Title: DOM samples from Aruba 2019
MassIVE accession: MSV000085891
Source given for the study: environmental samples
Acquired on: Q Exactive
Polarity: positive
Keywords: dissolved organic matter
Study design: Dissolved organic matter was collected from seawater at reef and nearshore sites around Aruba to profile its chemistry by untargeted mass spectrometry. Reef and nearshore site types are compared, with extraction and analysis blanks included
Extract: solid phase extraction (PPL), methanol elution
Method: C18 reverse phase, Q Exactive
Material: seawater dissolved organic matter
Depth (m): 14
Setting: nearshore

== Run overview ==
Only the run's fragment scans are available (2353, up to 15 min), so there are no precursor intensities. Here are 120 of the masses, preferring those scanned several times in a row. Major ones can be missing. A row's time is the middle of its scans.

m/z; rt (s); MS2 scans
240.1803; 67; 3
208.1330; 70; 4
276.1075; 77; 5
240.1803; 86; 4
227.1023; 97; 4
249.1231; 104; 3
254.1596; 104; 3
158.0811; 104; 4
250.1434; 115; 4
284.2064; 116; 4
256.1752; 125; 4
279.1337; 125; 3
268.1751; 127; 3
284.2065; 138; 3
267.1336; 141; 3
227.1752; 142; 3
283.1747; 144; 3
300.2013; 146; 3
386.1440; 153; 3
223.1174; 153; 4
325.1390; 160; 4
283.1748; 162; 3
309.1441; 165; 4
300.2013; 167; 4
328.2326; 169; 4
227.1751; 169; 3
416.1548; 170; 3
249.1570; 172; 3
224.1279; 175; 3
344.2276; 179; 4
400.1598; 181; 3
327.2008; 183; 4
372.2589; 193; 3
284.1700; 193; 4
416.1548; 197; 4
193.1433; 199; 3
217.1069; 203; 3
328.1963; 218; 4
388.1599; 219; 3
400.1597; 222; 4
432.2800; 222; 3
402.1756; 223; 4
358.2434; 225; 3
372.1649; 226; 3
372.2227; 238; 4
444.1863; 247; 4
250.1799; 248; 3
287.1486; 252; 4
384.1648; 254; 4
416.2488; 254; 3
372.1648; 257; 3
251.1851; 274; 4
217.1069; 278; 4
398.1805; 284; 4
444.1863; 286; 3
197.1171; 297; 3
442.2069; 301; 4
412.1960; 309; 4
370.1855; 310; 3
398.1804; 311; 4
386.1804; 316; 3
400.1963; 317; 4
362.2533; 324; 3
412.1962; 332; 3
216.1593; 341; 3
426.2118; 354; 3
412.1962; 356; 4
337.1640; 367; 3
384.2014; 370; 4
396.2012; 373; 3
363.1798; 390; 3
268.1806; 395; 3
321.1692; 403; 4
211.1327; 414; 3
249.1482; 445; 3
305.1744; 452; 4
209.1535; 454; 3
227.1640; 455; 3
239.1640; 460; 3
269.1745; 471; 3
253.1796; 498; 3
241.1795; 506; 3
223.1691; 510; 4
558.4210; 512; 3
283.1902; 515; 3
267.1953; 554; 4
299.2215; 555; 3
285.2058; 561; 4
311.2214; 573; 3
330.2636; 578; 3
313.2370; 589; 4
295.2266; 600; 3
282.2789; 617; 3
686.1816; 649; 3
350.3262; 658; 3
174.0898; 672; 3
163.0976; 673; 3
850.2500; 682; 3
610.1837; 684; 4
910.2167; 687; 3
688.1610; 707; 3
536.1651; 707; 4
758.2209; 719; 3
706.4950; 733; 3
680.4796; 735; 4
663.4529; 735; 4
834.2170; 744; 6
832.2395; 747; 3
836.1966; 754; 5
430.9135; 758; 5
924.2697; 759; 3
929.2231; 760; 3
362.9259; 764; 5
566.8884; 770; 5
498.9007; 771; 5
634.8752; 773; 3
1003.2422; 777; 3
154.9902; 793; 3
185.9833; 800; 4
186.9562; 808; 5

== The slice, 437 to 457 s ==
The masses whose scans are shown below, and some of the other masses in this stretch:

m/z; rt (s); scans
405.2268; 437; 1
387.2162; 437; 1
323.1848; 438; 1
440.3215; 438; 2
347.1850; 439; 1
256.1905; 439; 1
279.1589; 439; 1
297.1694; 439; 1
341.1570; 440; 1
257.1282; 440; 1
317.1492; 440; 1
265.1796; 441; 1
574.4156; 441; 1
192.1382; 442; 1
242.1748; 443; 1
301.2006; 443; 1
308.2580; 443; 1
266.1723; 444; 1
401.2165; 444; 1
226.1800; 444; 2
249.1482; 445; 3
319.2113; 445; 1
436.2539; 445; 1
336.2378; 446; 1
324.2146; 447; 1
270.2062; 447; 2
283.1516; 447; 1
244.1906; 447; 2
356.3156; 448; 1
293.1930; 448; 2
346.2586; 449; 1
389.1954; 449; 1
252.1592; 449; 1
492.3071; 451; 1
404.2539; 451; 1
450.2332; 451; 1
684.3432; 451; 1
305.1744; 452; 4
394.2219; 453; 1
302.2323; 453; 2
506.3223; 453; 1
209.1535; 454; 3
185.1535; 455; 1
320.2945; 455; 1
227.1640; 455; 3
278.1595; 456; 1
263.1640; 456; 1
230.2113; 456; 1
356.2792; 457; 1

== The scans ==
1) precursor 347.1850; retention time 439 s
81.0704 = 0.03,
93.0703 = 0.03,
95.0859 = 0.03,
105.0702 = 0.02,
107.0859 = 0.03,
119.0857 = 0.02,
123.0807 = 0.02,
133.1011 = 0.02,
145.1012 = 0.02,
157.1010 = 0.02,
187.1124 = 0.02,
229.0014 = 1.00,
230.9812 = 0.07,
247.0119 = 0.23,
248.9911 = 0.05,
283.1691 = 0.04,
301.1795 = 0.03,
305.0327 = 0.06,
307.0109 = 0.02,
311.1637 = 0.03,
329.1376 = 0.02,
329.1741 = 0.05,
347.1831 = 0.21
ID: The ion is C20H27O5+. Much of the strong signal is not assigned to this ion.

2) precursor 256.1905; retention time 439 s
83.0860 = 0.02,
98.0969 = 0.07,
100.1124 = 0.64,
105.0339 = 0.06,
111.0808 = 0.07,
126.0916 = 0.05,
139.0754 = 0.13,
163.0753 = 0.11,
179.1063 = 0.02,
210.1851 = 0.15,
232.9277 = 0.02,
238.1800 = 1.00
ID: Likely formula C14H25NO3 ([M+H]+, ion C14H26NO3+). (p = 0.94).
Peak formulas, by exact mass: 98.0969 C6H12N+; 100.1124 C6H14N+; 105.0339 C7H5O+; 111.0808 C7H11O+; 126.0916 C7H12NO+; 139.0754 C8H11O2+; 210.1851 C13H24NO+ (CH2O2 lost); 238.1800 C14H24NO2+ (H2O lost)

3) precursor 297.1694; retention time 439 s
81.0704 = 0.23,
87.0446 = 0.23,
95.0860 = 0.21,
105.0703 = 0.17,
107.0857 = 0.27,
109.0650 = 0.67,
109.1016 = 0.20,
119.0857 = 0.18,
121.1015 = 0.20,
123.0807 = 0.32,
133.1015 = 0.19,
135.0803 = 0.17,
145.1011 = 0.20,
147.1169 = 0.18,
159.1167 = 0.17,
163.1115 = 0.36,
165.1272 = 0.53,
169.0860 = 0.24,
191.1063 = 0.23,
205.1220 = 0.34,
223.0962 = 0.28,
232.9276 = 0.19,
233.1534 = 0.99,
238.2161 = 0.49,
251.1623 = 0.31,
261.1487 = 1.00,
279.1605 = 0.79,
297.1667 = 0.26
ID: The ion is C16H25O5+. (p = 0.99).
Peak formulas, by exact mass: 81.0704 C6H9+; 87.0446 C4H7O2+; 95.0860 C7H11+; 105.0703 C8H9+; 107.0857 C8H11+; 109.0650 C7H9O+; 109.1016 C8H13+; 119.0857 C9H11+; 121.1015 C9H13+; 123.0807 C8H11O+; 133.1015 C10H13+; 135.0803 C9H11O+; 145.1011 C11H13+; 147.1169 C11H15+; 159.1167 C12H15+; 163.1115 C11H15O+; 165.1272 C11H17O+; 169.0860 C9H13O3+; 191.1063 C12H15O2+; 205.1220 C13H17O2+ (C3H8O3 lost); 223.0962 C12H15O4+ (C4H10O lost); 233.1534 C15H21O2+ (CH2O2 + H2O lost); 261.1487 C16H21O3+ (2 H2O lost); 279.1605 C16H23O4+ (H2O lost); 297.1667 C16H25O5+ (precursor)

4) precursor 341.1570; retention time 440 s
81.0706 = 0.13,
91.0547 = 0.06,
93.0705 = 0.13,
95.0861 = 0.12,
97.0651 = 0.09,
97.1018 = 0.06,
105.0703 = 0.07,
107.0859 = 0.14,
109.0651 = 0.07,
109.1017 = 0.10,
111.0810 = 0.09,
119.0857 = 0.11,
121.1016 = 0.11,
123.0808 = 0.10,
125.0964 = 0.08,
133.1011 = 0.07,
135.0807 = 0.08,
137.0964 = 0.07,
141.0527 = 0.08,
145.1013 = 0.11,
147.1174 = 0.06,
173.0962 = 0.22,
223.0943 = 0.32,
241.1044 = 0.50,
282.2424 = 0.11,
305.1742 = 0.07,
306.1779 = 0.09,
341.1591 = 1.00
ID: Likely formula C15H26O7 ([M+Na]+, ion C15H26NaO7+). This scan alone may not settle the call. (p = 0.88).
Peak formulas, by exact mass: 81.0706 C6H9+; 91.0547 C7H7+; 93.0705 C7H9+; 95.0861 C7H11+; 97.0651 C6H9O+; 97.1018 C7H13+; 105.0703 C8H9+; 107.0859 C8H11+; 109.0651 C7H9O+; 109.1017 C8H13+; 111.0810 C7H11O+; 119.0857 C9H11+; 121.1016 C9H13+; 123.0808 C8H11O+; 125.0964 C8H13O+; 133.1011 C10H13+; 135.0807 C9H11O+; 137.0964 C9H13O+; 141.0527 C5H10NaO3+; 145.1013 C11H13+; 147.1174 C11H15+; 173.0962 C12H13O+; 223.0943 C10H16NaO4+; 241.1044 C10H18NaO5+; 341.1591 C15H26NaO7+ (precursor)

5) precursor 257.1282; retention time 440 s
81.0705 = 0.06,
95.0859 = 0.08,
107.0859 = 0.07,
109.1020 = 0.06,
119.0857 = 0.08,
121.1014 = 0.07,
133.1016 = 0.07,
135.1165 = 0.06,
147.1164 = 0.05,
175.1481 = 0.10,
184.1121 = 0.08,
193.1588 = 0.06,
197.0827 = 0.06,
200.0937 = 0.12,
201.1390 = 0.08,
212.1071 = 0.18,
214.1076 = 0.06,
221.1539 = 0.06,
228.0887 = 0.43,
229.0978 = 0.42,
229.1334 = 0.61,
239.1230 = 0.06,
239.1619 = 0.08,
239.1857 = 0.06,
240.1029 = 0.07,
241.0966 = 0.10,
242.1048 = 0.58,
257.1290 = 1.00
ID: The ion is C15H17N2O2+. (p = 1.00).
Peak formulas, by exact mass: 81.0705 C6H9+; 95.0859 C7H11+; 107.0859 C8H11+; 109.1020 C8H13+; 119.0857 C9H11+; 121.1014 C9H13+; 133.1016 C10H13+; 147.1164 C11H15+; 184.1121 C13H14N+ (C2H3NO2 lost); 201.1390 C13H17N2+ (C2O2 lost); 212.1071 C14H14NO+ (CH3NO lost); 229.0978 C13H13N2O2+ (C2H4 lost); 229.1334 C14H17N2O+ (CO lost); 240.1029 C15H14NO2+ (NH3 lost); 241.0966 C14H13N2O2+ (CH4 lost); 242.1048 C14H14N2O2+•; 257.1290 C15H17N2O2+ (precursor)

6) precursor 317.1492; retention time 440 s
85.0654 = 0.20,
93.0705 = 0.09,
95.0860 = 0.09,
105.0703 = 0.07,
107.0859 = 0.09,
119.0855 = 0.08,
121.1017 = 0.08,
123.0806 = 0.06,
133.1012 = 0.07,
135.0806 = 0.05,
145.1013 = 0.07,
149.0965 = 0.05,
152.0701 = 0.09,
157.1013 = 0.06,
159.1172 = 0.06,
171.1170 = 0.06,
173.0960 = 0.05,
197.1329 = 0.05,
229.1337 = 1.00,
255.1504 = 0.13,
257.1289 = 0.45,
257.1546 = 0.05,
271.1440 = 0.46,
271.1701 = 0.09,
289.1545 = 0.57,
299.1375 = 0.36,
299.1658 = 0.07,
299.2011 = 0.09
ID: The ion is C17H21N2O4+. (p = 0.99).
Peak formulas, by exact mass: 85.0654 C5H9O+; 93.0705 C7H9+; 95.0860 C7H11+; 105.0703 C8H9+; 107.0859 C8H11+; 119.0855 C9H11+; 121.1017 C9H13+; 123.0806 C8H11O+; 133.1012 C10H13+; 135.0806 C9H11O+; 145.1013 C11H13+; 149.0965 C10H13O+; 152.0701 C8H10NO2+; 157.1013 C12H13+; 159.1172 C12H15+; 171.1170 C13H15+; 173.0960 C12H13O+; 197.1329 C15H17+; 229.1337 C14H17N2O+ (C3H4O3 lost); 255.1504 C16H19N2O+ (CH2O3 lost); 257.1289 C15H17N2O2+ (C2H4O2 lost); 271.1440 C16H19N2O2+ (CH2O2 lost); 289.1545 C16H21N2O3+ (CO lost)

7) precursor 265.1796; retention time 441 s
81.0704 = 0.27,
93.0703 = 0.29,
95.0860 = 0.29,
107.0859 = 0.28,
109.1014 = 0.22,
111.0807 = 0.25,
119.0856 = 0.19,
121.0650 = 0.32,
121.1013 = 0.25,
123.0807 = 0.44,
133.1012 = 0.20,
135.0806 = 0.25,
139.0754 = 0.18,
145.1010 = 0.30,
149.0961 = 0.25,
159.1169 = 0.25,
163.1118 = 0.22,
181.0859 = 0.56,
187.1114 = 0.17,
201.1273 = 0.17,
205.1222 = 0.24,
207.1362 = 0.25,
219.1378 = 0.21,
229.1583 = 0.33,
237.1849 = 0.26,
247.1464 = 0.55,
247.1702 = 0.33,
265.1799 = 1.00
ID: The ion is C16H25O3+. (p = 1.00).
Peak formulas, by exact mass: 81.0704 C6H9+; 93.0703 C7H9+; 95.0860 C7H11+; 107.0859 C8H11+; 109.1014 C8H13+; 111.0807 C7H11O+; 119.0856 C9H11+; 121.0650 C8H9O+; 121.1013 C9H13+; 123.0807 C8H11O+; 133.1012 C10H13+; 135.0806 C9H11O+; 139.0754 C8H11O2+; 145.1010 C11H13+; 149.0961 C10H13O+; 159.1169 C12H15+; 163.1118 C11H15O+; 181.0859 C10H13O3+ (C6H12 lost); 187.1114 C13H15O+; 201.1273 C14H17O+; 205.1222 C13H17O2+ (C3H8O lost); 219.1378 C14H19O2+ (C2H6O lost); 229.1583 C16H21O+ (2 H2O lost); 237.1849 C15H25O2+ (CO lost); 247.1702 C16H23O2+ (H2O lost); 265.1799 C16H25O3+ (precursor)

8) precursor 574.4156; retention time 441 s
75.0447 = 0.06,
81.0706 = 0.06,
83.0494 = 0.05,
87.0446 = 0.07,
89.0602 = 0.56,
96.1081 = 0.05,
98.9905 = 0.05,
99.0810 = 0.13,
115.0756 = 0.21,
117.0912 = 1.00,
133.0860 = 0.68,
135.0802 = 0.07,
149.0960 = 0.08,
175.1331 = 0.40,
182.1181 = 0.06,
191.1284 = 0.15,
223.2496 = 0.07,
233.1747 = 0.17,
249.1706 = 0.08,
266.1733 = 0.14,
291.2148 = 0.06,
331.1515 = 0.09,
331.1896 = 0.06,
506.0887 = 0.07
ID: Likely formula C27H56O11 ([M+NH4]+, ion C27H60NO11+). (p = 0.92). Likely class: Organooxygen compounds.
Peak formulas, by exact mass: 75.0447 C3H7O2+; 81.0706 C6H9+; 83.0494 C5H7O+; 87.0446 C4H7O2+; 89.0602 C4H9O2+; 99.0810 C6H11O+; 115.0756 C6H11O2+; 117.0912 C6H13O2+; 133.0860 C6H13O3+; 135.0802 C9H11O+; 149.0960 C10H13O+; 175.1331 C9H19O3+; 182.1181 C10H16NO2+; 191.1284 C9H19O4+; 233.1747 C12H25O4+; 249.1706 C12H25O5+
Ranked candidates for C27H56O11 [M+NH4]+: CC(O)COC(C)COC(C)COC(C)COC(C)COC(C)COC(C)COC(C)COC(CO)CO (in silico), p=7%; CC(CO)OCC(C)OCC(C)OCC(C)OCC(C)OCC(C)OCC(C)OCCOCCOCCO (in silico), p=7%; none of these, p=86%

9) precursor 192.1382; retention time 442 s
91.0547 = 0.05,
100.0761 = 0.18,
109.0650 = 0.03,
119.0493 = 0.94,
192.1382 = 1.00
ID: DEET, CCN(CC)C(=O)c1cccc(C)c1 or a close isomer (C12H17NO, [M+H]+). (p = 0.94). Likely class: Benzene and substituted derivatives.
Peak formulas, by exact mass: 91.0547 C7H7+; 100.0761 C5H10NO+ (C7H8 lost); 119.0493 C8H7O+ (C4H11N lost); 192.1382 C12H18NO+ (precursor)
Ranked candidates for C12H17NO [M+H]+: DEET, CCN(CC)C(=O)c1cccc(C)c1, p=36%; none of these, p=64%

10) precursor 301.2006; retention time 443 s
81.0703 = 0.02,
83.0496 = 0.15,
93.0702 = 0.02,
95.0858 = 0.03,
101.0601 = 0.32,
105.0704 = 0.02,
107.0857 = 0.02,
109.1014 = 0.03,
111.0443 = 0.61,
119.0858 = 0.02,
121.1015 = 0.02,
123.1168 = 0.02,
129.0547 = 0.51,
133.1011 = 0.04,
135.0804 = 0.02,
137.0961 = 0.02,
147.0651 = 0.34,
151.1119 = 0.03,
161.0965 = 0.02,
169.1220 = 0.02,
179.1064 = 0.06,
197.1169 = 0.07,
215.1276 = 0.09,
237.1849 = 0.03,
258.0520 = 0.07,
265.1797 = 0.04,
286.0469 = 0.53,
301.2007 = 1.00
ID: The ion is C16H29O5+. (p = 0.97).
Peak formulas, by exact mass: 83.0496 C5H7O+; 95.0858 C7H11+; 101.0601 C5H9O2+; 109.1014 C8H13+; 111.0443 C6H7O2+; 129.0547 C6H9O3+; 133.1011 C10H13+; 147.0651 C6H11O4+; 151.1119 C10H15O+; 197.1169 C11H17O3+; 215.1276 C11H19O4+ (C5H10O lost); 237.1849 C15H25O2+ (CH2O2 + H2O lost); 265.1797 C16H25O3+ (2 H2O lost); 301.2007 C16H29O5+ (precursor)

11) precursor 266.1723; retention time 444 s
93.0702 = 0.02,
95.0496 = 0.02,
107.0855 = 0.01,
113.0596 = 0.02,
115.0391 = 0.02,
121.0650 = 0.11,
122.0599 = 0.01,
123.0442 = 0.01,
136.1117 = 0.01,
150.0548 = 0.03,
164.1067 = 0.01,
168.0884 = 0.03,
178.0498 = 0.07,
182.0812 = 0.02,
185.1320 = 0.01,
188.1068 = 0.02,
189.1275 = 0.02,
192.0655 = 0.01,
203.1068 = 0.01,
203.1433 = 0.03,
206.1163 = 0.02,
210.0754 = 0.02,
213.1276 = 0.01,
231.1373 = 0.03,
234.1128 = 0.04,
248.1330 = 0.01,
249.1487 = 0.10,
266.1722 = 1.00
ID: Tentative composition C13H25NNaO3+. Another ion of the same compound would help confirm this.

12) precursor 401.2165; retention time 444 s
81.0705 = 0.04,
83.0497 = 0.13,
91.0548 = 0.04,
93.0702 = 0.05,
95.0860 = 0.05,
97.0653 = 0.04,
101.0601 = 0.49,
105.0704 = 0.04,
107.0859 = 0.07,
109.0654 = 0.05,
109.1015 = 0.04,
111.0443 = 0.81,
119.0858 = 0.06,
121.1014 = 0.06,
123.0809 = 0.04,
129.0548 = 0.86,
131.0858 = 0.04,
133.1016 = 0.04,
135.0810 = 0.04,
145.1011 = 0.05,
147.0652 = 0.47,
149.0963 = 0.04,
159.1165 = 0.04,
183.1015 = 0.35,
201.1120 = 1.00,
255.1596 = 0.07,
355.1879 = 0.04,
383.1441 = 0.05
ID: The ion is C20H33O8+. (p = 1.00). Likely class: Carboxylic acids and derivatives.
Peak formulas, by exact mass: 83.0497 C5H7O+; 91.0548 C7H7+; 93.0702 C7H9+; 95.0860 C7H11+; 97.0653 C6H9O+; 101.0601 C5H9O2+; 105.0704 C8H9+; 107.0859 C8H11+; 109.0654 C7H9O+; 109.1015 C8H13+; 111.0443 C6H7O2+; 119.0858 C9H11+; 121.1014 C9H13+; 129.0548 C6H9O3+; 133.1016 C10H13+; 145.1011 C11H13+; 147.0652 C6H11O4+; 159.1165 C12H15+; 183.1015 C10H15O3+; 201.1120 C10H17O4+; 255.1596 C14H23O4+

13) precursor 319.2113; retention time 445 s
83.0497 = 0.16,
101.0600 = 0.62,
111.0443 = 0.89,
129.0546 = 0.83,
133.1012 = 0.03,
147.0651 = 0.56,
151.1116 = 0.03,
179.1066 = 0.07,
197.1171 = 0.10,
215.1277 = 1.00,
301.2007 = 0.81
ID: Likely formula C16H30O6 ([M+H]+, ion C16H31O6+). (p = 1.00). Likely class: Fatty Acyls.
Peak formulas, by exact mass: 83.0497 C5H7O+; 101.0600 C5H9O2+; 111.0443 C6H7O2+; 129.0546 C6H9O3+; 147.0651 C6H11O4+; 215.1277 C11H19O4+; 301.2007 C16H29O5+ (H2O lost)
Ranked candidates for C16H30O6 [M+H]+: bis(3-hydroxy-2,2-dimethylpropyl) hexanedioate, CC(C)(CO)COC(=O)CCCCC(=O)OCC(C)(C)CO, p=21%; bis(5-hydroxypentyl) hexanedioate, O=C(CCCCC(=O)OCCCCCO)OCCCCCO, p=5%; none of these, p=74%

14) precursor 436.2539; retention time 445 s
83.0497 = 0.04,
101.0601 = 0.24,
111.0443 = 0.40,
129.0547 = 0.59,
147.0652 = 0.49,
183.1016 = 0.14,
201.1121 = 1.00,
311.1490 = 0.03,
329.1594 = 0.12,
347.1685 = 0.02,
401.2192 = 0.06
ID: [M+NH4]+ of C20H34O9, probably (AA-BD)2 linear, O=C(O)CCCCC(=O)OCCCCOC(=O)CCCCC(=O)OCCCCO. (p = 0.82). Likely class: Hydroxy acids and derivatives.
Peak formulas, by exact mass: 83.0497 C5H7O+; 101.0601 C5H9O2+ (piece *CCCCC(=O)O); 111.0443 C6H7O2+; 129.0547 C6H9O3+; 147.0652 C6H11O4+ (piece *OC(=O)CCCCC(=O)O); 183.1016 C10H15O3+; 201.1121 C10H17O4+
Ranked candidates for C20H34O9 [M+NH4]+: (AA-BD)2 linear, O=C(O)CCCCC(=O)OCCCCOC(=O)CCCCC(=O)OCCCCO, p=82%; none of these, p=18%

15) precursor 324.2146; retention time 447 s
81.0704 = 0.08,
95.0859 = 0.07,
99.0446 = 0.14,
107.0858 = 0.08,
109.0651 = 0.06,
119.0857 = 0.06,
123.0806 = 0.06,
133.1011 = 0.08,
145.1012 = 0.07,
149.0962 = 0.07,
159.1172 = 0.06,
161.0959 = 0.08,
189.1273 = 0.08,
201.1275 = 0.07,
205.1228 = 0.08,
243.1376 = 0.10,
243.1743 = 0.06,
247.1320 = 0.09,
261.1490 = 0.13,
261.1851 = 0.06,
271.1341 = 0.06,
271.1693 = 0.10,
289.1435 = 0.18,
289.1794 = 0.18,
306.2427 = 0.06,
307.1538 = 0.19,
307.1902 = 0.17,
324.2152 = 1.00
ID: The ion is C16H31NNaO4+. Another ion of the same compound would help confirm this. (p = 0.91).
Peak formulas, by exact mass: 81.0704 C6H9+; 95.0859 C7H11+; 99.0446 C5H7O2+; 107.0858 C8H11+; 109.0651 C7H9O+; 119.0857 C9H11+; 123.0806 C8H11O+; 133.1011 C10H13+; 145.1012 C11H13+; 149.0962 C10H13O+; 159.1172 C12H15+; 161.0959 C11H13O+; 189.1273 C13H17O+; 201.1275 C14H17O+; 205.1228 C13H17O2+; 324.2152 C16H31NNaO4+ (precursor)

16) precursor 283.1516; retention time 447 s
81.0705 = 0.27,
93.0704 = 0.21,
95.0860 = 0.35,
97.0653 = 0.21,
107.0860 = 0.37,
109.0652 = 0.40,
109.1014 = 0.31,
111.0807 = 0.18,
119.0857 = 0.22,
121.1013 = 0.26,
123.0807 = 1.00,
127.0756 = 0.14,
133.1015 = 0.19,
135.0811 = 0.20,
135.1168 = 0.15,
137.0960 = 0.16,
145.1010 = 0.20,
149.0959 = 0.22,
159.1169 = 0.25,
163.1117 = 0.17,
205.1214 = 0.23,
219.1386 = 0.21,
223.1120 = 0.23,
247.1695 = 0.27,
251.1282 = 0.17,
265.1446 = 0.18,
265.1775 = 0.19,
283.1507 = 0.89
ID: Likely formula C13H24O5 ([M+Na]+, ion C13H24NaO5+). Another ion of the same compound would help confirm this. (p = 0.87).
Peak formulas, by exact mass: 81.0705 C6H9+; 93.0704 C7H9+; 95.0860 C7H11+; 97.0653 C6H9O+; 107.0860 C8H11+; 109.0652 C7H9O+; 109.1014 C8H13+; 111.0807 C7H11O+; 119.0857 C9H11+; 121.1013 C9H13+; 123.0807 C8H11O+; 127.0756 C7H11O2+; 133.1015 C10H13+; 135.0811 C9H11O+; 135.1168 C10H15+; 137.0960 C9H13O+; 145.1010 C11H13+; 149.0959 C10H13O+; 159.1169 C12H15+; 163.1117 C11H15O+; 283.1507 C13H24NaO5+ (precursor)

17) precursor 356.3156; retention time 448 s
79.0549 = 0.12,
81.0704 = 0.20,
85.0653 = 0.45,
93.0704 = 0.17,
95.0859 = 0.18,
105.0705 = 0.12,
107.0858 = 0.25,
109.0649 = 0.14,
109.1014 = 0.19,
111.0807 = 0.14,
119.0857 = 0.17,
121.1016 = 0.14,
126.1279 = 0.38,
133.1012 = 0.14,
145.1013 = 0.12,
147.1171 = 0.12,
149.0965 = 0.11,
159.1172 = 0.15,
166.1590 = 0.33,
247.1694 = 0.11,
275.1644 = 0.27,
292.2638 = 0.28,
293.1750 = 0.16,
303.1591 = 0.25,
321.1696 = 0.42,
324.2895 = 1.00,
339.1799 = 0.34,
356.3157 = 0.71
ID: Tentative composition C21H42NO3+. (p = 0.88).
Peak formulas, by exact mass: 79.0549 C6H7+; 81.0704 C6H9+; 85.0653 C5H9O+; 93.0704 C7H9+; 95.0859 C7H11+; 105.0705 C8H9+; 107.0858 C8H11+; 109.0649 C7H9O+; 109.1014 C8H13+; 111.0807 C7H11O+; 119.0857 C9H11+; 121.1016 C9H13+; 126.1279 C8H16N+; 133.1012 C10H13+; 145.1013 C11H13+; 147.1171 C11H15+; 149.0965 C10H13O+; 159.1172 C12H15+; 166.1590 C11H20N+; 292.2638 C19H34NO+; 324.2895 C20H38NO2+ (CH4O lost); 356.3157 C21H42NO3+ (precursor)

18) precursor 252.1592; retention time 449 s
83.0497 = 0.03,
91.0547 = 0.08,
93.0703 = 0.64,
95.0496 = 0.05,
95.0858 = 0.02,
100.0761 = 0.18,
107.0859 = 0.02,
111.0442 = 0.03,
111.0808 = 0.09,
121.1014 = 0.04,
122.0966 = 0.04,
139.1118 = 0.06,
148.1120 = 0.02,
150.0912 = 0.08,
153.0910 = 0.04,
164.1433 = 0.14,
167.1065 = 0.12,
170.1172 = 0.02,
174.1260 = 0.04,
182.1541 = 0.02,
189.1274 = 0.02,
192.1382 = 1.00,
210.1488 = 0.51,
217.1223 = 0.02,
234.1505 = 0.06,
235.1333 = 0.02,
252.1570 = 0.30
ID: The ion is C14H22NO3+. (p = 0.98).
Peak formulas, by exact mass: 91.0547 C7H7+; 93.0703 C7H9+; 95.0496 C6H7O+; 100.0761 C5H10NO+; 111.0808 C7H11O+; 139.1118 C9H15O+; 150.0912 C9H12NO+; 153.0910 C9H13O2+ (C5H9NO lost); 164.1433 C11H18N+ (C3H4O3 lost); 167.1065 C10H15O2+ (C4H7NO lost); 192.1382 C12H18NO+ (C2H4O2 lost); 210.1488 C12H20NO2+ (C2H2O lost); 252.1570 C14H22NO3+ (precursor)

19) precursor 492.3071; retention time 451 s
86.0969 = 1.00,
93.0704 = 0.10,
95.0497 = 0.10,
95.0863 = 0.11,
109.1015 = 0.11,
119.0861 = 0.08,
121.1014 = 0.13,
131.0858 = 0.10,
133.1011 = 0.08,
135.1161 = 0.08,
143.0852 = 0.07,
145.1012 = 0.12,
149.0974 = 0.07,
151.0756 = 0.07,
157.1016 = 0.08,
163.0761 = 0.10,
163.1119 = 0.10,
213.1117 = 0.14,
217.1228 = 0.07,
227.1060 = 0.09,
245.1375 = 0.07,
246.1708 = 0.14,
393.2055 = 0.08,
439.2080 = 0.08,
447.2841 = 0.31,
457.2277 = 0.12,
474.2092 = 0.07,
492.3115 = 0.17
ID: Low-mass fragments fit 163.1119 C11H15O+, 157.1016 C12H13+, 145.1012 C11H13+, 133.1011 C10H13+, 131.0858 C10H11+, 121.1014 C9H13+, 119.0861 C9H11+, 109.1015 C8H13+, 95.0497 C6H7O+, 93.0704 C7H9+, 86.0969 C5H12N+. Commonly read as 86.0969 (leucine or isoleucine immonium), though other structures fit.

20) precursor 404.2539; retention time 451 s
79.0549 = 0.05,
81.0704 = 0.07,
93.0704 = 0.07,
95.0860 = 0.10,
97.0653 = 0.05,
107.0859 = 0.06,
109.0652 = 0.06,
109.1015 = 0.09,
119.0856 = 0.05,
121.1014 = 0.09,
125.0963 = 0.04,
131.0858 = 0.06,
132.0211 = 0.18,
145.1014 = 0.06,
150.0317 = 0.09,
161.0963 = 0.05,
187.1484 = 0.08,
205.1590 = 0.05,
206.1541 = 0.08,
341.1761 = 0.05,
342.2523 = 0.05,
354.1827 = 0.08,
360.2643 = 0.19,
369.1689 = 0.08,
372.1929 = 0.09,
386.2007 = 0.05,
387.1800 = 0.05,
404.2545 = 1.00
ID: Tentative composition C22H34N3O4+. This scan alone may not settle the call. (p = 0.79).
Peak formulas, by exact mass: 79.0549 C6H7+; 81.0704 C6H9+; 93.0704 C7H9+; 95.0860 C7H11+; 97.0653 C6H9O+; 107.0859 C8H11+; 109.0652 C7H9O+; 109.1015 C8H13+; 119.0856 C9H11+; 121.1014 C9H13+; 125.0963 C8H13O+; 131.0858 C10H11+; 145.1014 C11H13+; 150.0317 C8H6O3+•; 161.0963 C11H13O+; 187.1484 C14H19+; 205.1590 C14H21O+; 206.1541 C13H20NO+; 360.2643 C21H34N3O2+ (CO2 lost); 404.2545 C22H34N3O4+ (precursor)

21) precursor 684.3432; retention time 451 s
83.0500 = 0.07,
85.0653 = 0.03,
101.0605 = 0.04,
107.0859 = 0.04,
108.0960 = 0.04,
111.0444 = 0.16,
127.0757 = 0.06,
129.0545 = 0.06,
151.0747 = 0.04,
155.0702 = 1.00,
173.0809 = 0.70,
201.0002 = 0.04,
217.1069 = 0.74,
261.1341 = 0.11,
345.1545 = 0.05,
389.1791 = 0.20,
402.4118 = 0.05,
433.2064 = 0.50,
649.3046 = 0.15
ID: Likely formula C30H50O16 ([M+NH4]+, ion C30H54NO16+). (p = 0.94). Likely class: Carboxylic acids and derivatives.
Peak formulas, by exact mass: 83.0500 C5H7O+; 107.0859 C8H11+; 111.0444 C6H7O2+; 127.0757 C7H11O2+; 129.0545 C6H9O3+; 151.0747 C9H11O2+; 155.0702 C8H11O3+; 173.0809 C8H13O4+; 217.1069 C10H17O5+; 261.1341 C12H21O6+; 345.1545 C16H25O8+; 433.2064 C20H33O10+

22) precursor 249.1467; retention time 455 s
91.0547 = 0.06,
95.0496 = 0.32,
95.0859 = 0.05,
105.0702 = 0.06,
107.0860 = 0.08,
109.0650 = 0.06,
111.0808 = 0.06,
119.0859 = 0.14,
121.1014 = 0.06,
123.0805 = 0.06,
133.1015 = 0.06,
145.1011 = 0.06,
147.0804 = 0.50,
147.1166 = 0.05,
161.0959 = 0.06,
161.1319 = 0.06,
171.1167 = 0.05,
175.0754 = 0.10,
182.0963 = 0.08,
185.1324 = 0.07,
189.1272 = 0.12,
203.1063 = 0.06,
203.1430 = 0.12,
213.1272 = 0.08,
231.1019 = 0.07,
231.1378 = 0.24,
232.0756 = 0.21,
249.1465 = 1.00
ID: Likely formula C13H22O3 ([M+Na]+, ion C13H22NaO3+). Another ion of the same compound would help confirm this. (p = 0.81).
Peak formulas, by exact mass: 91.0547 C7H7+; 95.0496 C6H7O+; 95.0859 C7H11+; 105.0702 C8H9+; 107.0860 C8H11+; 109.0650 C7H9O+; 111.0808 C7H11O+; 119.0859 C9H11+; 121.1014 C9H13+; 123.0805 C8H11O+; 133.1015 C10H13+; 145.1011 C11H13+; 147.0804 C10H11O+; 147.1166 C11H15+; 161.0959 C11H13O+; 161.1319 C12H17+; 171.1167 C13H15+; 189.1272 C13H17O+; 249.1465 C13H22NaO3+ (precursor)

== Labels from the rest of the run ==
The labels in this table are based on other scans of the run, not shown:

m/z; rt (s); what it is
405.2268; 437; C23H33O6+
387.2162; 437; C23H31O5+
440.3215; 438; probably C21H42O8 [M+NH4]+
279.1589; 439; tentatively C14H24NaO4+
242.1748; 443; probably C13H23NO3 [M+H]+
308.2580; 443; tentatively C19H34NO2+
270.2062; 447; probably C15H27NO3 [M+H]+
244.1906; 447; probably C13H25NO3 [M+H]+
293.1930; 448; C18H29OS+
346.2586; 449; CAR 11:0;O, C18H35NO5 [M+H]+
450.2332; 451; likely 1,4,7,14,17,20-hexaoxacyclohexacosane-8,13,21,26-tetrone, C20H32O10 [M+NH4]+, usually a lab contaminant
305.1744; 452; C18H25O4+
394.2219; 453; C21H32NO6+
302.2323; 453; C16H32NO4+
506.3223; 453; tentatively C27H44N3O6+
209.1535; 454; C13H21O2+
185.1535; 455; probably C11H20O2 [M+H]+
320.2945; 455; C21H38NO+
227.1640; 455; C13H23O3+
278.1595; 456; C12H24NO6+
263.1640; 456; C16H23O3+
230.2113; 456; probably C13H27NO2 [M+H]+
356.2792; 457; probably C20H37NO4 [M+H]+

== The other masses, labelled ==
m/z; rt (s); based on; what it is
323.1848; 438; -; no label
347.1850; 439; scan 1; probably C20H27O5+ (the spectrum may be mixed)
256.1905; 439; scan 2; probably C14H25NO3 [M+H]+
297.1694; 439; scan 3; C16H25O5+
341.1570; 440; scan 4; probably C15H26O7 [M+Na]+
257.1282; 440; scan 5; C15H17N2O2+
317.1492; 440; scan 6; C17H21N2O4+
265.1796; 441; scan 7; C16H25O3+
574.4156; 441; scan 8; probably C27H56O11 [M+NH4]+
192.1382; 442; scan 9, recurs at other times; DEET or an isomer, C12H17NO [M+H]+ (perhaps background, or a peak's tail)
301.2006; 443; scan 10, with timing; probably [M+H-H2O]+ of the molecule that gives 319.2113 (C16H30O6)
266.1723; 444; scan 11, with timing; probably [M+Na]+ of the molecule that gives 244.1906 (C13H25NO3)
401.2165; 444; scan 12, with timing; probably [M+H-H2O]+ of the molecule that gives 436.2539 (likely (AA-BD)2 linear), usually a lab contaminant
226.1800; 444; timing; probably [M+H-H2O]+ of the molecule that gives 244.1906 (C13H25NO3)
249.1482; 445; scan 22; probably C13H22O3 [M+Na]+
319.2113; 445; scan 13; probably C16H30O6 [M+H]+
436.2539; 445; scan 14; likely (AA-BD)2 linear, C20H34O9 [M+NH4]+, usually a lab contaminant
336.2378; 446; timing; probably [M+NH4]+ of the molecule that gives 319.2113 (C16H30O6)
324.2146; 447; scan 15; probably C16H31NNaO4+
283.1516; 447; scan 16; probably C13H24O5 [M+Na]+
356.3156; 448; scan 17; tentatively C21H42NO3+
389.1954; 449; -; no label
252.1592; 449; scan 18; C14H22NO3+
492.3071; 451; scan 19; no label
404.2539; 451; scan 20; tentatively C22H34N3O4+
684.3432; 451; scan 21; probably C30H50O16 [M+NH4]+

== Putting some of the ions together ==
- At 445 s, 3 masses probably come from one molecule, C16H30O6: 319.2113 [M+H]+, 336.2378 [M+NH4]+ and 301.2006 [M+H-H2O]+.
- At 445 s, 2 masses probably come from one molecule, likely (AA-BD)2 linear (C20H34O9), usually a lab contaminant: 436.2539 [M+NH4]+ and 401.2165 [M+H-H2O]+.
- At 447 s, 3 masses probably come from one molecule, C13H25NO3: 244.1906 [M+H]+, 266.1723 [M+Na]+ and 226.1800 [M+H-H2O]+.